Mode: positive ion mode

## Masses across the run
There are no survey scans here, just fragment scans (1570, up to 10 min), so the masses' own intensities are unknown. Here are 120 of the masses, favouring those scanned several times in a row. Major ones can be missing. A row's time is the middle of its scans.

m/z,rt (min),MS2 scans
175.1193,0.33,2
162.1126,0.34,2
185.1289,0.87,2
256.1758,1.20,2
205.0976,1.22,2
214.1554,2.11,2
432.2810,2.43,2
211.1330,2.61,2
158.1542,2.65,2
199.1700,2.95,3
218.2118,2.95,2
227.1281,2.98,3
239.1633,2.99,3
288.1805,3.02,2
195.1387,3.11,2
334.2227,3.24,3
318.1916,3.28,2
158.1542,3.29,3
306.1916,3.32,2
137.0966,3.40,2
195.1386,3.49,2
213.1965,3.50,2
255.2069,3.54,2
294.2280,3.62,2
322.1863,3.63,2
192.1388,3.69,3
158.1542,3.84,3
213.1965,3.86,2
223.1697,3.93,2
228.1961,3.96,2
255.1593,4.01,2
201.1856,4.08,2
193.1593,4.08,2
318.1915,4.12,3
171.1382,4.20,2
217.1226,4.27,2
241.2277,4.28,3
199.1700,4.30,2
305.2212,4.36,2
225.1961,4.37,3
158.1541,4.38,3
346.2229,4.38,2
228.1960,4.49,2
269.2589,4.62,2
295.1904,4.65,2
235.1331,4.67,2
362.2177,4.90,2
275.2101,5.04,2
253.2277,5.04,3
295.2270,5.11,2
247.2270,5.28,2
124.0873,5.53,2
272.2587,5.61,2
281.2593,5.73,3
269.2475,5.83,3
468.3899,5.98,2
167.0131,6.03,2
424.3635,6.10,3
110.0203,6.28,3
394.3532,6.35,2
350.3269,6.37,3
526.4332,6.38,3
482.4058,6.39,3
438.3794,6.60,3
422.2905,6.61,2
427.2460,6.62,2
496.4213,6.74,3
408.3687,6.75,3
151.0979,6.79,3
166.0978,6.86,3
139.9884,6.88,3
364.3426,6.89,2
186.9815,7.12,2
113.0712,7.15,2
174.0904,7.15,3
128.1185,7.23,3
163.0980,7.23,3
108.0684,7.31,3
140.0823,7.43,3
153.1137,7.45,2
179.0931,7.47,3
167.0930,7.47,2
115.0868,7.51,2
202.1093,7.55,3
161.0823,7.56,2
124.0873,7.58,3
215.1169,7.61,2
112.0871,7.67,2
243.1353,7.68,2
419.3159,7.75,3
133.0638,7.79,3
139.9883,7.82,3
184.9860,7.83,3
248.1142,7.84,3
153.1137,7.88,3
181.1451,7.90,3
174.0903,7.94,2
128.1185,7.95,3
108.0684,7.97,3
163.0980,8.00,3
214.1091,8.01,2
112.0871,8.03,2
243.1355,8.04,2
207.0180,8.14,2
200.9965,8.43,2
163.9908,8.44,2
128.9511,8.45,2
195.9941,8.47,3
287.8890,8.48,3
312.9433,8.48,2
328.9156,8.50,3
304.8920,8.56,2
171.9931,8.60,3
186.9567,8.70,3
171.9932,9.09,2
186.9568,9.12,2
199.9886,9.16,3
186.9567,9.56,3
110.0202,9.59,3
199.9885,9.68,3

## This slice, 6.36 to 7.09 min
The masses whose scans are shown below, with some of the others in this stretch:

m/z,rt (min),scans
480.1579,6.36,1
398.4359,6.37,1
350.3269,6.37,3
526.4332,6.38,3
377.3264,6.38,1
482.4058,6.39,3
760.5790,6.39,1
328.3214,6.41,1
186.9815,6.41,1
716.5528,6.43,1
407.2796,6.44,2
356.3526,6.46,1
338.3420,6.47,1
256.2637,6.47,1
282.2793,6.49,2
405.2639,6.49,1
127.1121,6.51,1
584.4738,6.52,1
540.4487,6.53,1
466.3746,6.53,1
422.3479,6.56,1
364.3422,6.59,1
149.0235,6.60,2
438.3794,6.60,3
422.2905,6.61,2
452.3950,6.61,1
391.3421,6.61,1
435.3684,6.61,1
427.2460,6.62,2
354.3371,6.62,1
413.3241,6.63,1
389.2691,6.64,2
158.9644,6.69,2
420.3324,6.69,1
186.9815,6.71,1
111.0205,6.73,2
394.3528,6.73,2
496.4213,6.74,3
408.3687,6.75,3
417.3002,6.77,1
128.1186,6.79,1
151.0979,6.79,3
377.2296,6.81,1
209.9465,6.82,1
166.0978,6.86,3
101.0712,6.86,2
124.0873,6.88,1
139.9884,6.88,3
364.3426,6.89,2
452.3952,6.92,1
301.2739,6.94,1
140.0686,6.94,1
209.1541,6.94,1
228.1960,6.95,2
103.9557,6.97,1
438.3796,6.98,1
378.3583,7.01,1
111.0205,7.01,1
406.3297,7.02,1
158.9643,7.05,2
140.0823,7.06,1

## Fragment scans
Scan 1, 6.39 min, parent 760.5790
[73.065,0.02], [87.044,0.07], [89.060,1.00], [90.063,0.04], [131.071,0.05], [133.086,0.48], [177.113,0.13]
[M+NH4]+ of C38H78O13; a weak lead is CCCCCCCCCCCCCCOCCOCCOCCOCCOCCOCCOCCOCCOCCOCCOCCOCCO or something close to it. Likely class: Organooxygen compounds.
Fragment ions:
- 87.044 = C4H7O2+
- 89.060 = C4H9O2+
- 131.071 = C6H11O3+
- 133.086 = C6H13O3+
- 177.113 = C8H17O4+

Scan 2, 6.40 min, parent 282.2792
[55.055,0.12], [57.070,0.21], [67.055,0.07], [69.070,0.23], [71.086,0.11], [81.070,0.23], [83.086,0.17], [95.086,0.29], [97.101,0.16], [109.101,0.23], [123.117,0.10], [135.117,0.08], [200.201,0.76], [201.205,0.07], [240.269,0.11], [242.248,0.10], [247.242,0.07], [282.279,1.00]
Composition C18H36NO+; not identified further.
Fragment ions:
- 55.055 = C4H7+
- 57.070 = C4H9+
- 67.055 = C5H7+
- 69.070 = C5H9+
- 71.086 = C5H11+
- 81.070 = C6H9+
- 83.086 = C6H11+ loss of C12H25NO
- 95.086 = C7H11+ loss of C11H25NO
- 97.101 = C7H13+ loss of C11H23NO
- 109.101 = C8H13+ loss of C10H23NO
- 123.117 = C9H15+ loss of C9H21NO
- 135.117 = C10H15+
- 200.201 = C12H26NO+ loss of C6H10
- 240.269 = C16H34N+ loss of C2H2O
- 242.248 = C15H32NO+ loss of C3H4
- 247.242 = C18H31+ loss of H2O + NH3
- 282.279 = precursor

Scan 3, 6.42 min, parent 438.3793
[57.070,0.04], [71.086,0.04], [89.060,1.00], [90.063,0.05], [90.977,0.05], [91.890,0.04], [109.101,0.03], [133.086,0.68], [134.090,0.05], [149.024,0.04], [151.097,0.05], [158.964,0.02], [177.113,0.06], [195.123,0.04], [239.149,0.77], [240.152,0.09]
Likely formula C23H48O6 ([M+NH4]+, ion C23H52NO6+). Likely class: Organooxygen compounds.
Fragment ions:
- 57.070 = C4H9+
- 71.086 = C5H11+
- 151.097 = C6H15O4+
- 239.149 = C10H23O6+ loss of C13H29N
Chance of each structure for C23H48O6 [M+NH4]+:
- 2-[2-[2-[2-(2-tridecoxyethoxy)ethoxy]ethoxy]ethoxy]ethanol, CCCCCCCCCCCCCOCCOCCOCCOCCOCCO: 0.13
- CCCCCCCCCCCC(C)OCCOCCOCCOCCOCCO (in silico): 0.08
- CCCCCCCC(CCCCC)OCCOCCOCCOCCOCCO: 0.03
- not listed: 0.76

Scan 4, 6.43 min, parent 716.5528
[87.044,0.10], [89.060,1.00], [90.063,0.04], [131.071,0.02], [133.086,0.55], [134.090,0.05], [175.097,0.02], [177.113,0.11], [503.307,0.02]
Likely formula C36H74O12 ([M+NH4]+, ion C36H78NO12+). Likely class: Organooxygen compounds.
Fragment ions:
- 87.044 = C4H7O2+
- 89.060 = C4H9O2+
- 133.086 = C6H13O3+
- 177.113 = C8H17O4+
Chance of each structure for C36H74O12 [M+NH4]+:
- CCCCCCCCCCCCCCOCCOCCOCCOCCOCCOCCOCCOCCOCCOCCOCCO: 0.46
- not listed: 0.54

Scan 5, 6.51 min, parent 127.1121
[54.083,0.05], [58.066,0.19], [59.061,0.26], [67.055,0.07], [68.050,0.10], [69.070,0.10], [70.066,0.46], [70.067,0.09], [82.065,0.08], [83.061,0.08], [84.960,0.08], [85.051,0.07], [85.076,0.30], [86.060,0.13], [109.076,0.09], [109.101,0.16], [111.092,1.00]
Precursor loses H2O to 109.101. Low-mass fragments fit 111.092 C6H11N2+, 109.101 C8H13+, 85.076 C4H9N2+, 83.061 C4H7N2+, 82.065 C5H8N+, 70.066 C4H8N+, 69.070 C5H9+, 68.050 C4H6N+, 67.055 C5H7+, 59.061 C2H7N2+, 58.066 C3H8N+. No formula scored well. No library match.

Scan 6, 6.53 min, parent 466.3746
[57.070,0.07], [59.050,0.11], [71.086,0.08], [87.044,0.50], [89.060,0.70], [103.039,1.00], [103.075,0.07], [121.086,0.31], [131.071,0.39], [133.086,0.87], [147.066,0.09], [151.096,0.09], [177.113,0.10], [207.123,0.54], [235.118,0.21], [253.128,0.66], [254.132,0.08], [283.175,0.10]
Likely formula C24H48O7 ([M+NH4]+, ion C24H52NO7+).
Fragment ions:
- 57.070 = C4H9+
- 59.050 = C3H7O+
- 71.086 = C5H11+
- 87.044 = C4H7O2+
- 103.039 = C4H7O3+
- 103.075 = C5H11O2+
- 121.086 = C5H13O3+
- 131.071 = C6H11O3+
- 147.066 = C6H11O4+
- 151.096 = C6H15O4+
- 207.123 = C9H19O5+
- 235.118 = C10H19O6+
- 253.128 = C10H21O7+
- 283.175 = C12H27O7+ loss of C12H25N

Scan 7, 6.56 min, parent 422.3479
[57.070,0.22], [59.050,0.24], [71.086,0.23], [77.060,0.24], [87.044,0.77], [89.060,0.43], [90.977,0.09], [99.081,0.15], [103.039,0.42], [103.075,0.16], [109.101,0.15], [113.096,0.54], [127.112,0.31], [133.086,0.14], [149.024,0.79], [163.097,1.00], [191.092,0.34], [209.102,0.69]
Likely formula C22H44O6 ([M+NH4]+, ion C22H48NO6+).
Fragment ions:
- 57.070 = C4H9+
- 59.050 = C3H7O+
- 71.086 = C5H11+
- 77.060 = C3H9O2+
- 87.044 = C4H7O2+
- 99.081 = C6H11O+
- 103.039 = C4H7O3+
- 103.075 = C5H11O2+
- 109.101 = C8H13+
- 113.096 = C7H13O+
- 127.112 = C8H15O+
- 163.097 = C7H15O4+
- 191.092 = C8H15O5+
- 209.102 = C8H17O6+

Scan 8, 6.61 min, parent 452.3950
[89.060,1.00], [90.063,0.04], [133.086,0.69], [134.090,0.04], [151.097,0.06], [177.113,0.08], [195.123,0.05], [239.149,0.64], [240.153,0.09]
Likely CCCCCCCCCCCCCCOCCOCCOCCOCCOCCO or a close isomer (C24H50O6, [M+NH4]+). Likely class: Organooxygen compounds.
Fragment ions:
- 151.097 = C6H15O4+
- 195.123 = C8H19O5+
- 239.149 = C10H23O6+

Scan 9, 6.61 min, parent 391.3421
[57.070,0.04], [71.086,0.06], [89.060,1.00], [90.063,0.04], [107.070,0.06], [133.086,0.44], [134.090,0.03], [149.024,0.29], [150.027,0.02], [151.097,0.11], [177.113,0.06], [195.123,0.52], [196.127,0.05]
Likely 2-[2-[2-(2-tetradecoxyethoxy)ethoxy]ethoxy]ethanol, CCCCCCCCCCCCCCOCCOCCOCCOCCO or a close isomer (C22H46O5, [M+H]+). Likely class: Organooxygen compounds.
Fragment ions:
- 71.086 = C5H11+
- 107.070 = C4H11O3+
- 151.097 = C6H15O4+
- 195.123 = C8H19O5+ loss of C14H28

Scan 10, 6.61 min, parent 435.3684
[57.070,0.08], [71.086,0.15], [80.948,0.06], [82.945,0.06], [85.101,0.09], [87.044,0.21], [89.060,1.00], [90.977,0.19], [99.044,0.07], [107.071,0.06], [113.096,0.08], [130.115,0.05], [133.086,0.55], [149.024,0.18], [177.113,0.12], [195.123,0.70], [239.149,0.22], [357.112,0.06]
Comes out with scan 8, and the two masses fit one molecule, C24H50O6, as [M+NH4]+ there and [M+H]+ here. So this ion is probably C24H51O6+.
Fragment ions:
- 57.070 = C4H9+
- 71.086 = C5H11+
- 85.101 = C6H13+
- 87.044 = C4H7O2+
- 99.044 = C5H7O2+
- 107.071 = C4H11O3+
- 113.096 = C7H13O+
- 195.123 = C8H19O5+
- 239.149 = C10H23O6+ loss of C14H28
Chance of each structure for C24H50O6 [M+H]+:
- CCCCCCCCCCCCCCOCCOCCOCCOCCOCCO: 0.43
- not listed: 0.57

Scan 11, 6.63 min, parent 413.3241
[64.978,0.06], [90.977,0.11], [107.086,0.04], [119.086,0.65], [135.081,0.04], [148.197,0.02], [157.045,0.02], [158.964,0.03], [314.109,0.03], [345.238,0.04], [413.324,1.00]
Appears at about the same time as scan 9, and the two masses fit one molecule, C22H46O5, as [M+H]+ there and [M+Na]+ here. [M+Na]+ of C22H46O5; a weak lead is 2-[2-[2-(2-tetradecoxyethoxy)ethoxy]ethoxy]ethanol, CCCCCCCCCCCCCCOCCOCCOCCOCCO or something close to it. Likely class: Organooxygen compounds. This ion alone may not settle the call.
Fragment ions:
- 107.086 = C8H11+
- 119.086 = C9H11+
- 135.081 = C9H11O+
- 413.324 = precursor

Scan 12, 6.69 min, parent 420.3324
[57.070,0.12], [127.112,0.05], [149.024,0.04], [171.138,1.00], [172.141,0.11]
[M+NH4]+ of C22H42O6; best candidate, uncertain: Triethylene glycol bis(2-ethylhexanoate), CCCCC(CC)C(=O)OCCOCCOCCOC(=O)C(CC)CCCC.
Fragment ions:
- 57.070 = C4H9+
- 127.112 = C8H15O+
- 171.138 = C10H19O2+
Chance of each structure for C22H42O6 [M+NH4]+:
- Triethylene glycol bis(2-ethylhexanoate), CCCCC(CC)C(=O)OCCOCCOCCOC(=O)C(CC)CCCC: 0.58
- not listed: 0.42

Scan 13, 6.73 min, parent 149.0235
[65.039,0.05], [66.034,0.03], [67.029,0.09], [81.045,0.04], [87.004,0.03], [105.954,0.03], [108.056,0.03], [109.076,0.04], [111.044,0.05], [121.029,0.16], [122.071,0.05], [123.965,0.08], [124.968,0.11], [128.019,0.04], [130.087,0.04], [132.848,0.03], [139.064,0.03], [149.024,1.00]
Composition C8H5O3+; not identified further. May be an in-source fragment.

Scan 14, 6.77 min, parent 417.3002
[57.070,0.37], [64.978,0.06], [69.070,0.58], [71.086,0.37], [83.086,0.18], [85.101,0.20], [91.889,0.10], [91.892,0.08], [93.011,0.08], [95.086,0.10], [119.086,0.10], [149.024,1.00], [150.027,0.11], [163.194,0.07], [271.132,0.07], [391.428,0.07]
Tentative composition C26H41O4+.
Fragment ions:
- 57.070 = C4H9+
- 69.070 = C5H9+
- 71.086 = C5H11+
- 83.086 = C6H11+
- 85.101 = C6H13+
- 95.086 = C7H11+
- 119.086 = C9H11+
- 149.024 = C8H5O3+

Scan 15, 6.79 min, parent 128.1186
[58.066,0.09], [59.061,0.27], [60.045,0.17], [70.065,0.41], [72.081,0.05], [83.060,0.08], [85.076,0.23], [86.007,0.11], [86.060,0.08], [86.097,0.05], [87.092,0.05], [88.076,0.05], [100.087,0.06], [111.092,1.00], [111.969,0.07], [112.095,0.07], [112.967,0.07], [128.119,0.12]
Composition C6H14N3+; not identified further.
Fragment ions:
- 58.066 = C3H8N+ loss of C3H6N2
- 59.061 = C2H7N2+ loss of C4H7N
- 70.065 = C4H8N+ loss of C2H6N2
- 72.081 = C4H10N+ loss of C2H4N2
- 83.060 = C4H7N2+ loss of C2H7N
- 85.076 = C4H9N2+ loss of C2H5N
- 86.097 = C5H12N+ loss of CH2N2
- 87.092 = C4H11N2+ loss of C2H3N
- 100.087 = C4H10N3+ loss of C2H4
- 111.092 = C6H11N2+ loss of NH3
- 128.119 = precursor
Chance of each structure for C6H13N3 [M+H]+:
- 2-(2-methyl-4,5-dihydroimidazol-1-yl)ethanamine, CC1=NCCN1CCN: 0.10
- not listed: 0.90

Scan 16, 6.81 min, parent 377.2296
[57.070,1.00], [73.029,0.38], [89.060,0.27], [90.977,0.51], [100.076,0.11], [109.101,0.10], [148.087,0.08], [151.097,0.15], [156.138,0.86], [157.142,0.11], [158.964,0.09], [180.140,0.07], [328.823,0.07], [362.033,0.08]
Low-mass fragments fit 156.138 C9H18NO+, 151.097 C6H15O4+, 148.087 C8H10N3+, 109.101 C8H13+, 100.076 C5H10NO+, 89.060 C4H9O2+, 73.029 C3H5O2+, 57.070 C4H9+. No formula scored well. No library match.

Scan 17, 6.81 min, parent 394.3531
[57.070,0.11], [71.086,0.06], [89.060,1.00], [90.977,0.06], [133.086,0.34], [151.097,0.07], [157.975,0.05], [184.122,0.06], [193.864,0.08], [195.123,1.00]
Likely formula C21H44O5 ([M+NH4]+, ion C21H48NO5+). Likely class: Organooxygen compounds.
Fragment ions:
- 57.070 = C4H9+
- 71.086 = C5H11+
- 151.097 = C6H15O4+
- 195.123 = C8H19O5+ loss of C13H29N
Chance of each structure for C21H44O5 [M+NH4]+:
- 2-[2-[2-(2-tridecoxyethoxy)ethoxy]ethoxy]ethanol, CCCCCCCCCCCCCOCCOCCOCCOCCO: 0.13
- 2-[2-[2-(2-tridecan-7-yloxyethoxy)ethoxy]ethoxy]ethanol, CCCCCCC(CCCCCC)OCCOCCOCCOCCO: 0.06
- CCCCCCCCCCCC(C)OCCOCCOCCOCCO (in silico): 0.04
- not listed: 0.77

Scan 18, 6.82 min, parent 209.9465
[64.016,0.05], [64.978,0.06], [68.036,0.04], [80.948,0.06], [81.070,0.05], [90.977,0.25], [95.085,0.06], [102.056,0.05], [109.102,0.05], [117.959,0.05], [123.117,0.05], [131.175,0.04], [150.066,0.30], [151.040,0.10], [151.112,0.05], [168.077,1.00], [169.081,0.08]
No formula scored well. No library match.

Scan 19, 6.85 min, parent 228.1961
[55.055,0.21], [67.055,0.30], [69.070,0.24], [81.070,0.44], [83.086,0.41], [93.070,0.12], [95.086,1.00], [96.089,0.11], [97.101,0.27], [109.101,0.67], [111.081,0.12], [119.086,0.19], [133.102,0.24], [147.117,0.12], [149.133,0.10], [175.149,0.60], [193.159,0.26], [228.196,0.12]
Composition C13H26NO2+; not identified further. Likely class: Fatty Acyls.
Fragment ions:
- 55.055 = C4H7+ loss of C9H19NO2
- 67.055 = C5H7+ loss of C8H19NO2
- 69.070 = C5H9+ loss of C8H17NO2
- 81.070 = C6H9+ loss of C7H17NO2
- 83.086 = C6H11+ loss of C7H15NO2
- 93.070 = C7H9+
- 95.086 = C7H11+ loss of C6H15NO2
- 97.101 = C7H13+ loss of C6H13NO2
- 109.101 = C8H13+ loss of C5H13NO2
- 111.081 = C7H11O+ loss of C6H15NO
- 119.086 = C9H11+
- 133.102 = C10H13+
- 147.117 = C11H15+
- 149.133 = C11H17+
- 175.149 = C13H19+ loss of 2 H2O + NH3
- 193.159 = C13H21O+ loss of H2O + NH3
- 228.196 = precursor

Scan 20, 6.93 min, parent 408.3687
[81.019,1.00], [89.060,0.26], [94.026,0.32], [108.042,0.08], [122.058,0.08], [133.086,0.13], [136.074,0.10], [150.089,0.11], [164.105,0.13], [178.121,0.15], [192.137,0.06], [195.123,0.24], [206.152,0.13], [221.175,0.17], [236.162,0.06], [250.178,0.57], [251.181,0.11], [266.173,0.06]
[M+NH4]+ of C22H46O5; a weak lead is 2-[2-[2-(2-tetradecoxyethoxy)ethoxy]ethoxy]ethanol, CCCCCCCCCCCCCCOCCOCCOCCOCCO or something close to it.
Fragment ions:
- 195.123 = C8H19O5+
- 221.175 = C11H25O4+ loss of C11H25NO
Chance of each structure for C22H46O5 [M+NH4]+:
- 2-[2-[2-(2-tetradecoxyethoxy)ethoxy]ethoxy]ethanol, CCCCCCCCCCCCCCOCCOCCOCCOCCO: 0.41
- not listed: 0.59

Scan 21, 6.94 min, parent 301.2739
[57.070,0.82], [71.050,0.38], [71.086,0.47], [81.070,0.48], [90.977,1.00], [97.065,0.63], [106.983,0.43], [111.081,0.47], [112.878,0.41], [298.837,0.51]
Tentative composition C18H37O3+.
Fragment ions:
- 57.070 = C4H9+
- 71.050 = C4H7O+
- 71.086 = C5H11+
- 81.070 = C6H9+
- 97.065 = C6H9O+
- 111.081 = C7H11O+
Chance of each structure for C18H36O3 [M+H]+:
- 2-Hydroxyethyl palmitate, CCCCCCCCCCCCCCCC(=O)OCCO: 0.20
- dodecyl 6-hydroxyhexanoate, CCCCCCCCCCCCOC(=O)CCCCCO: 0.13
- Hydroxystearate, CCCCCCCCCCCCCCCCCC(=O)OO: 0.05
- 2-butoxyethyl dodecanoate, CCCCCCCCCCCC(=O)OCCOCCCC: 0.05
- 2-hexoxyethyl decanoate, CCCCCCCCCC(=O)OCCOCCCCCC: 0.03
- not listed: 0.54

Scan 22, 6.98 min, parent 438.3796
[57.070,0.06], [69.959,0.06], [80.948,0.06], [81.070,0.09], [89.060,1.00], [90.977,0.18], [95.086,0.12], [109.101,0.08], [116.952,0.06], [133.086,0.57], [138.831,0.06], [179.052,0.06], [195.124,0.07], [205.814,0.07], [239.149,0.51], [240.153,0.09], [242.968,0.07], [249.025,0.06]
Likely formula C23H48O6 ([M+NH4]+, ion C23H52NO6+). Likely class: Organooxygen compounds.
Fragment ions:
- 57.070 = C4H9+
- 81.070 = C6H9+
- 95.086 = C7H11+
- 109.101 = C8H13+
- 195.124 = C8H19O5+
- 239.149 = C10H23O6+ loss of C13H29N
Chance of each structure for C23H48O6 [M+NH4]+:
- 2-[2-[2-[2-(2-tridecoxyethoxy)ethoxy]ethoxy]ethoxy]ethanol, CCCCCCCCCCCCCOCCOCCOCCOCCOCCO: 0.13
- CCCCCCCCCCCC(C)OCCOCCOCCOCCOCCO (in silico): 0.08
- CCCCCCCC(CCCCC)OCCOCCOCCOCCOCCO: 0.03
- not listed: 0.76

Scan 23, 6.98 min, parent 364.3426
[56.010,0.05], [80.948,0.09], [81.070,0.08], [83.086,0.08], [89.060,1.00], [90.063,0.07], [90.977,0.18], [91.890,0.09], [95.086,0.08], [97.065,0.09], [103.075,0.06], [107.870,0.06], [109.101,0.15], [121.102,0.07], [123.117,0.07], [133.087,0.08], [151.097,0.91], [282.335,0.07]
Tentative composition C20H46NO4+.
Fragment ions:
- 81.070 = C6H9+
- 83.086 = C6H11+
- 95.086 = C7H11+
- 97.065 = C6H9O+
- 103.075 = C5H11O2+
- 109.101 = C8H13+
- 121.102 = C9H13+
- 123.117 = C9H15+
- 151.097 = C6H15O4+
Chance of each structure for C20H42O4 [M+NH4]+:
- 2-[2-(2-tetradecoxyethoxy)ethoxy]ethanol, CCCCCCCCCCCCCCOCCOCCOCCO: 0.44
- 2-[2-(2-tetradecan-2-yloxyethoxy)ethoxy]ethanol, CCCCCCCCCCCCC(C)OCCOCCOCCO: 0.06
- not listed: 0.50

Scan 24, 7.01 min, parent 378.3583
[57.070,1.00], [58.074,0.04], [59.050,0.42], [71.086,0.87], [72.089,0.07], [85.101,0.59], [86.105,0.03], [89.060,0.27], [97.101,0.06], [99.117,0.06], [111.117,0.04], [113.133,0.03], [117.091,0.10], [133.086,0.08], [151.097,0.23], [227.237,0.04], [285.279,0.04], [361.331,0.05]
[M+NH4]+ of C21H44O4; a weak lead is 1-[1-(1-dodecoxypropan-2-yloxy)propan-2-yloxy]propan-2-ol, CCCCCCCCCCCCOCC(C)OCC(C)OCC(C)O or something close to it. Likely class: Organooxygen compounds.
Fragment ions:
- 57.070 = C4H9+
- 59.050 = C3H7O+
- 71.086 = C5H11+
- 85.101 = C6H13+
- 97.101 = C7H13+
- 99.117 = C7H15+
- 117.091 = C6H13O2+
- 151.097 = C6H15O4+
- 361.331 = C21H45O4+ loss of NH3

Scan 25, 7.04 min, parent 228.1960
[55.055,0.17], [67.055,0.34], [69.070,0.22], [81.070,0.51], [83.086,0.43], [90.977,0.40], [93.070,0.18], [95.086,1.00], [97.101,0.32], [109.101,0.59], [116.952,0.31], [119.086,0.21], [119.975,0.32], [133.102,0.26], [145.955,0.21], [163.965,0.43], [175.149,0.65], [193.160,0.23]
Composition C13H26NO2+; not identified further.
Fragment ions:
- 55.055 = C4H7+ loss of C9H19NO2
- 67.055 = C5H7+ loss of C8H19NO2
- 69.070 = C5H9+ loss of C8H17NO2
- 81.070 = C6H9+ loss of C7H17NO2
- 83.086 = C6H11+ loss of C7H15NO2
- 93.070 = C7H9+
- 95.086 = C7H11+ loss of C6H15NO2
- 97.101 = C7H13+ loss of C6H13NO2
- 109.101 = C8H13+ loss of C5H13NO2
- 119.086 = C9H11+
- 133.102 = C10H13+
- 175.149 = C13H19+ loss of 2 H2O + NH3
- 193.160 = C13H21O+ loss of H2O + NH3

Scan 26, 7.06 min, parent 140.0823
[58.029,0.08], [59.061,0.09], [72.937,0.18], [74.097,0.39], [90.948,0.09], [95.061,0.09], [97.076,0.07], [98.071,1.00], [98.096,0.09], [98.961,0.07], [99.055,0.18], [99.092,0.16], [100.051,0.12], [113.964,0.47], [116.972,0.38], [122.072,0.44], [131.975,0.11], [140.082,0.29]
Likely formula C6H9N3O ([M+H]+, ion C6H10N3O+). Likely class: Organonitrogen compounds.
Fragment ions:
- 58.029 = C2H4NO+ loss of C4H6N2
- 59.061 = C2H7N2+ loss of C4H3NO
- 95.061 = C5H7N2+ loss of CH3NO
- 97.076 = C5H9N2+ loss of HNCO
- 98.071 = C4H8N3+ loss of C2H2O
- 99.055 = C4H7N2O+ loss of C2H3N
- 100.051 = C3H6N3O+ loss of C3H4
- 122.072 = C6H8N3+ loss of H2O
- 140.082 = precursor

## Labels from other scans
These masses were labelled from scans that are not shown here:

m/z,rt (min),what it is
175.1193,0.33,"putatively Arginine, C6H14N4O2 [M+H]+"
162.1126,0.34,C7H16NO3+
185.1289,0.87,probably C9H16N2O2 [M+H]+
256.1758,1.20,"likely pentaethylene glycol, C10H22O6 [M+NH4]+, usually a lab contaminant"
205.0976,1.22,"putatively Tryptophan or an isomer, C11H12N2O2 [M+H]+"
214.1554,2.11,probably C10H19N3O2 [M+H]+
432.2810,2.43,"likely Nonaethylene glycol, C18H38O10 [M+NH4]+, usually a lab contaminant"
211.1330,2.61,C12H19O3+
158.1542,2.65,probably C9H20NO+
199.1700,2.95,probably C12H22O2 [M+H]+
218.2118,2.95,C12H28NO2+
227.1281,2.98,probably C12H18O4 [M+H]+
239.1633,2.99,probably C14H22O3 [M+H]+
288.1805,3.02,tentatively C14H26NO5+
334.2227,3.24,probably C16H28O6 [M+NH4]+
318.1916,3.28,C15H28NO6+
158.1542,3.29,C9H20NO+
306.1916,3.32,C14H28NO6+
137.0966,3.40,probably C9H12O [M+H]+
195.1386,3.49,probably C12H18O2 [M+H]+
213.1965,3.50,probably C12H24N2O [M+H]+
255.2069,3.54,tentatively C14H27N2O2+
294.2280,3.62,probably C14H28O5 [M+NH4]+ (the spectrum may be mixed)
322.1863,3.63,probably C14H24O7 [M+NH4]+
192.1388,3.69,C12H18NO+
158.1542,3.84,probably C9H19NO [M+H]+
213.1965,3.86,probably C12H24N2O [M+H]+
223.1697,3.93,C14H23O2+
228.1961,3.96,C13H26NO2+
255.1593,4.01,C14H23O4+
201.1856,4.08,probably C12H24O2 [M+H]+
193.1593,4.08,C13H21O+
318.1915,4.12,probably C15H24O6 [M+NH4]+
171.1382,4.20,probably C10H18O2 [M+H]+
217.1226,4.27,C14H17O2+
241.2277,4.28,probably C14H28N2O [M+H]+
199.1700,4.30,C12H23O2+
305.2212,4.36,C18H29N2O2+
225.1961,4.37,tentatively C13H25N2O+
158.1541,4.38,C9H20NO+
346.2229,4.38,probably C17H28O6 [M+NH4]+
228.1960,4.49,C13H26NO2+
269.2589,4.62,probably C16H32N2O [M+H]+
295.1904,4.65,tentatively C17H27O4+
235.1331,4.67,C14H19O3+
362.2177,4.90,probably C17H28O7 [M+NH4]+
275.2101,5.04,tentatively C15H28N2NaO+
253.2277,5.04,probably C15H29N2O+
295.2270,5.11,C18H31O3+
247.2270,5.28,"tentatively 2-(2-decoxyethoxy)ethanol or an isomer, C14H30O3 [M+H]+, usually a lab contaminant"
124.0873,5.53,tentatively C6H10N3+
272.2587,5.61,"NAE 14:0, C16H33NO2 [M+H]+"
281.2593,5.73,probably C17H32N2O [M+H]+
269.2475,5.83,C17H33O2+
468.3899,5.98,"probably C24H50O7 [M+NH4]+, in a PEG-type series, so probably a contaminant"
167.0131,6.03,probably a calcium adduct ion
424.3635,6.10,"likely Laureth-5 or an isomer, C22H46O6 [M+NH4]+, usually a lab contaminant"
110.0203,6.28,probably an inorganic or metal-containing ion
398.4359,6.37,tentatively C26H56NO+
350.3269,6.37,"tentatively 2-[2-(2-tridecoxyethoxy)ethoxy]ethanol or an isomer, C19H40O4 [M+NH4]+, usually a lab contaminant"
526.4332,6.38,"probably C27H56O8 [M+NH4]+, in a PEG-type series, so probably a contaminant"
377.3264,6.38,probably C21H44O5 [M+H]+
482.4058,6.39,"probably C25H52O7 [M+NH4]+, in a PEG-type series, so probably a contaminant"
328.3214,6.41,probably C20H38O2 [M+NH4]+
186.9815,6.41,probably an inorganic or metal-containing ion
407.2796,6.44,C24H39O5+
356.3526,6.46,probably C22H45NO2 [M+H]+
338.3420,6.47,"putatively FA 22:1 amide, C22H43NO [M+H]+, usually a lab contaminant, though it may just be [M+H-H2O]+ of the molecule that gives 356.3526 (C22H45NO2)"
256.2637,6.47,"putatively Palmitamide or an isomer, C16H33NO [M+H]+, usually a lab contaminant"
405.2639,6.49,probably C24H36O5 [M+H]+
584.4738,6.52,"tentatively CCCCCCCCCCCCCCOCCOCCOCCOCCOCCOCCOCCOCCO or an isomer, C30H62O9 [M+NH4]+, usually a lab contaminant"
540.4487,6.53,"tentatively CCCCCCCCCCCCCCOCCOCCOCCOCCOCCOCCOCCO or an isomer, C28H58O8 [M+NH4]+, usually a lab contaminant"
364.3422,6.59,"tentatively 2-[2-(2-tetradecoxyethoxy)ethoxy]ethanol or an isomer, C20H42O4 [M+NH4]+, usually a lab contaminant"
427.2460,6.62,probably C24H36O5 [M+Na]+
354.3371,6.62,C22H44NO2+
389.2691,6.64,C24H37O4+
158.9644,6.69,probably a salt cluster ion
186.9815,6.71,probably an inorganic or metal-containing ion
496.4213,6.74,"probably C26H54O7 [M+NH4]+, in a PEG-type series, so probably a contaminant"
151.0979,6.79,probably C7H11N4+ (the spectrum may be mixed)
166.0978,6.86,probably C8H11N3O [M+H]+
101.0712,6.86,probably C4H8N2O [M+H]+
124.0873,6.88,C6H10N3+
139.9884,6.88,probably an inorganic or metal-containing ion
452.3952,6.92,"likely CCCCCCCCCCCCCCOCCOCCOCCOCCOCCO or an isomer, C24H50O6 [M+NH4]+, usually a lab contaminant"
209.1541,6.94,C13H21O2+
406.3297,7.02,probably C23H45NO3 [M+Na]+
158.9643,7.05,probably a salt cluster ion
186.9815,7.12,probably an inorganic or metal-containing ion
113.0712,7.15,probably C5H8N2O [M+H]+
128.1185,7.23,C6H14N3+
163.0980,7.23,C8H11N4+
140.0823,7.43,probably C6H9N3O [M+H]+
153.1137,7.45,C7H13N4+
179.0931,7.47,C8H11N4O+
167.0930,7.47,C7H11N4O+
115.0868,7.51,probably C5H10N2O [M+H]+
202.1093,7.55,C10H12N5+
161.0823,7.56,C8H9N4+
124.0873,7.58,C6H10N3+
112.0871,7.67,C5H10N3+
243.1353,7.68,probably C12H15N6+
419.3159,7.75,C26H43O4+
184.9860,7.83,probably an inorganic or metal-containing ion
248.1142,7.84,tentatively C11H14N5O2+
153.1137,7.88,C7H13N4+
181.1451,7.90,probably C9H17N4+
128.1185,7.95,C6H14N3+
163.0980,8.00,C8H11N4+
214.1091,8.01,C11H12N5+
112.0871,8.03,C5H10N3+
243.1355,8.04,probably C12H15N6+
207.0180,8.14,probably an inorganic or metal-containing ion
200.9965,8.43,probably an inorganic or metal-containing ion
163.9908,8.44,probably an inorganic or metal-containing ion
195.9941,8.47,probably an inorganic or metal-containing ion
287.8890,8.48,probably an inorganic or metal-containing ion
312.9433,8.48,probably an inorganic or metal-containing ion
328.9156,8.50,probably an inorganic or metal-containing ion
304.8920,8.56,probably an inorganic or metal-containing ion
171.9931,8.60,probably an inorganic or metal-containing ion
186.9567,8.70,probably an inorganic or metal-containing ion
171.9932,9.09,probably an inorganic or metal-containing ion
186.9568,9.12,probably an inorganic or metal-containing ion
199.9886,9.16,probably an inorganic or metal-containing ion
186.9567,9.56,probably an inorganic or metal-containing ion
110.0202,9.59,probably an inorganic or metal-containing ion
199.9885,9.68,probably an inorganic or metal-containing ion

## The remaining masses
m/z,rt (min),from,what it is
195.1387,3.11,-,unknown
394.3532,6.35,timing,probably [M+NH4]+ of the molecule that gives 377.3264 (C21H44O5)
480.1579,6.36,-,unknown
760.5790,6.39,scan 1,"tentatively CCCCCCCCCCCCCCOCCOCCOCCOCCOCCOCCOCCOCCOCCOCCOCCOCCO or an isomer, C38H78O13 [M+NH4]+, usually a lab contaminant"
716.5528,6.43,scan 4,"probably C36H74O12 [M+NH4]+, in a PEG-type series, so probably a contaminant"
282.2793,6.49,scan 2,C18H36NO+
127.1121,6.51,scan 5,unknown
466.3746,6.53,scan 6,probably C24H48O7 [M+NH4]+
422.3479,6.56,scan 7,probably C22H44O6 [M+NH4]+
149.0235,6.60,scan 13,probably C8H5O3+
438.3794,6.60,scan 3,"probably C23H48O6 [M+NH4]+, in a PEG-type series, so probably a contaminant"
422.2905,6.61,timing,probably [M+NH4]+ of the molecule that gives 427.2460 (C24H36O5)
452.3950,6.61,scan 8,"likely CCCCCCCCCCCCCCOCCOCCOCCOCCOCCO or an isomer, C24H50O6 [M+NH4]+, usually a lab contaminant"
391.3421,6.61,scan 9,"likely 2-[2-[2-(2-tetradecoxyethoxy)ethoxy]ethoxy]ethanol or an isomer, C22H46O5 [M+H]+, usually a lab contaminant"
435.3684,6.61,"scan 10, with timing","probably [M+H]+ of the molecule that gives 452.3950 (likely CCCCCCCCCCCCCCOCCOCCOCCOCCOCCO or an isomer), usually a lab contaminant"
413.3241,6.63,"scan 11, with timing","probably [M+Na]+ of the molecule that gives 391.3421 (C22H46O5), usually a lab contaminant"
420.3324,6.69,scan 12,"tentatively Triethylene glycol bis(2-ethylhexanoate), C22H42O6 [M+NH4]+, usually a lab contaminant"
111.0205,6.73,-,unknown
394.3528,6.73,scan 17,"probably C21H44O5 [M+NH4]+, in a PEG-type series, so probably a contaminant"
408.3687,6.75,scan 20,"tentatively 2-[2-[2-(2-tetradecoxyethoxy)ethoxy]ethoxy]ethanol or an isomer, C22H46O5 [M+NH4]+, usually a lab contaminant"
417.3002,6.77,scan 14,tentatively C26H41O4+
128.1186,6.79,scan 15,C6H14N3+
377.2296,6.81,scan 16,unknown
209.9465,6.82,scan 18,unknown
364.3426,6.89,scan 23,"tentatively C20H46NO4+, in a PEG-type series, so probably a contaminant"
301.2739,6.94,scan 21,tentatively C18H37O3+
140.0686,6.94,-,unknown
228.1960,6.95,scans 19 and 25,C13H26NO2+
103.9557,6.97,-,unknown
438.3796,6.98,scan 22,"probably C23H48O6 [M+NH4]+, in a PEG-type series, so probably a contaminant"
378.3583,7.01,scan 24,"tentatively 1-[1-(1-dodecoxypropan-2-yloxy)propan-2-yloxy]propan-2-ol or an isomer, C21H44O4 [M+NH4]+, usually a lab contaminant"
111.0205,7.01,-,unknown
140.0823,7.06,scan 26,probably C6H9N3O [M+H]+
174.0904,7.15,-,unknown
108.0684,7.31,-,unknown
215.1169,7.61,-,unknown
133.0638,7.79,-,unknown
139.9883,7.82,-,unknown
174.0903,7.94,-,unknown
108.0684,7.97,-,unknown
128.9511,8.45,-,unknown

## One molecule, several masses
- At 6.38 min, 2 masses probably come from one molecule, C21H44O5: 377.3264 [M+H]+ and 394.3532 [M+NH4]+.
- At 6.61 min, 2 masses probably come from one molecule, likely CCCCCCCCCCCCCCOCCOCCOCCOCCOCCO or an isomer (C24H50O6), usually a lab contaminant: 452.3950 [M+NH4]+ and 435.3684 [M+H]+.
- At 6.61 min, 2 masses probably come from one molecule, likely 2-[2-[2-(2-tetradecoxyethoxy)ethoxy]ethoxy]ethanol or an isomer (C22H46O5), usually a lab contaminant: 391.3421 [M+H]+ and 413.3241 [M+Na]+.
- At 6.62 min, 2 masses probably come from one molecule, C24H36O5: 427.2460 [M+Na]+ and 422.2905 [M+NH4]+.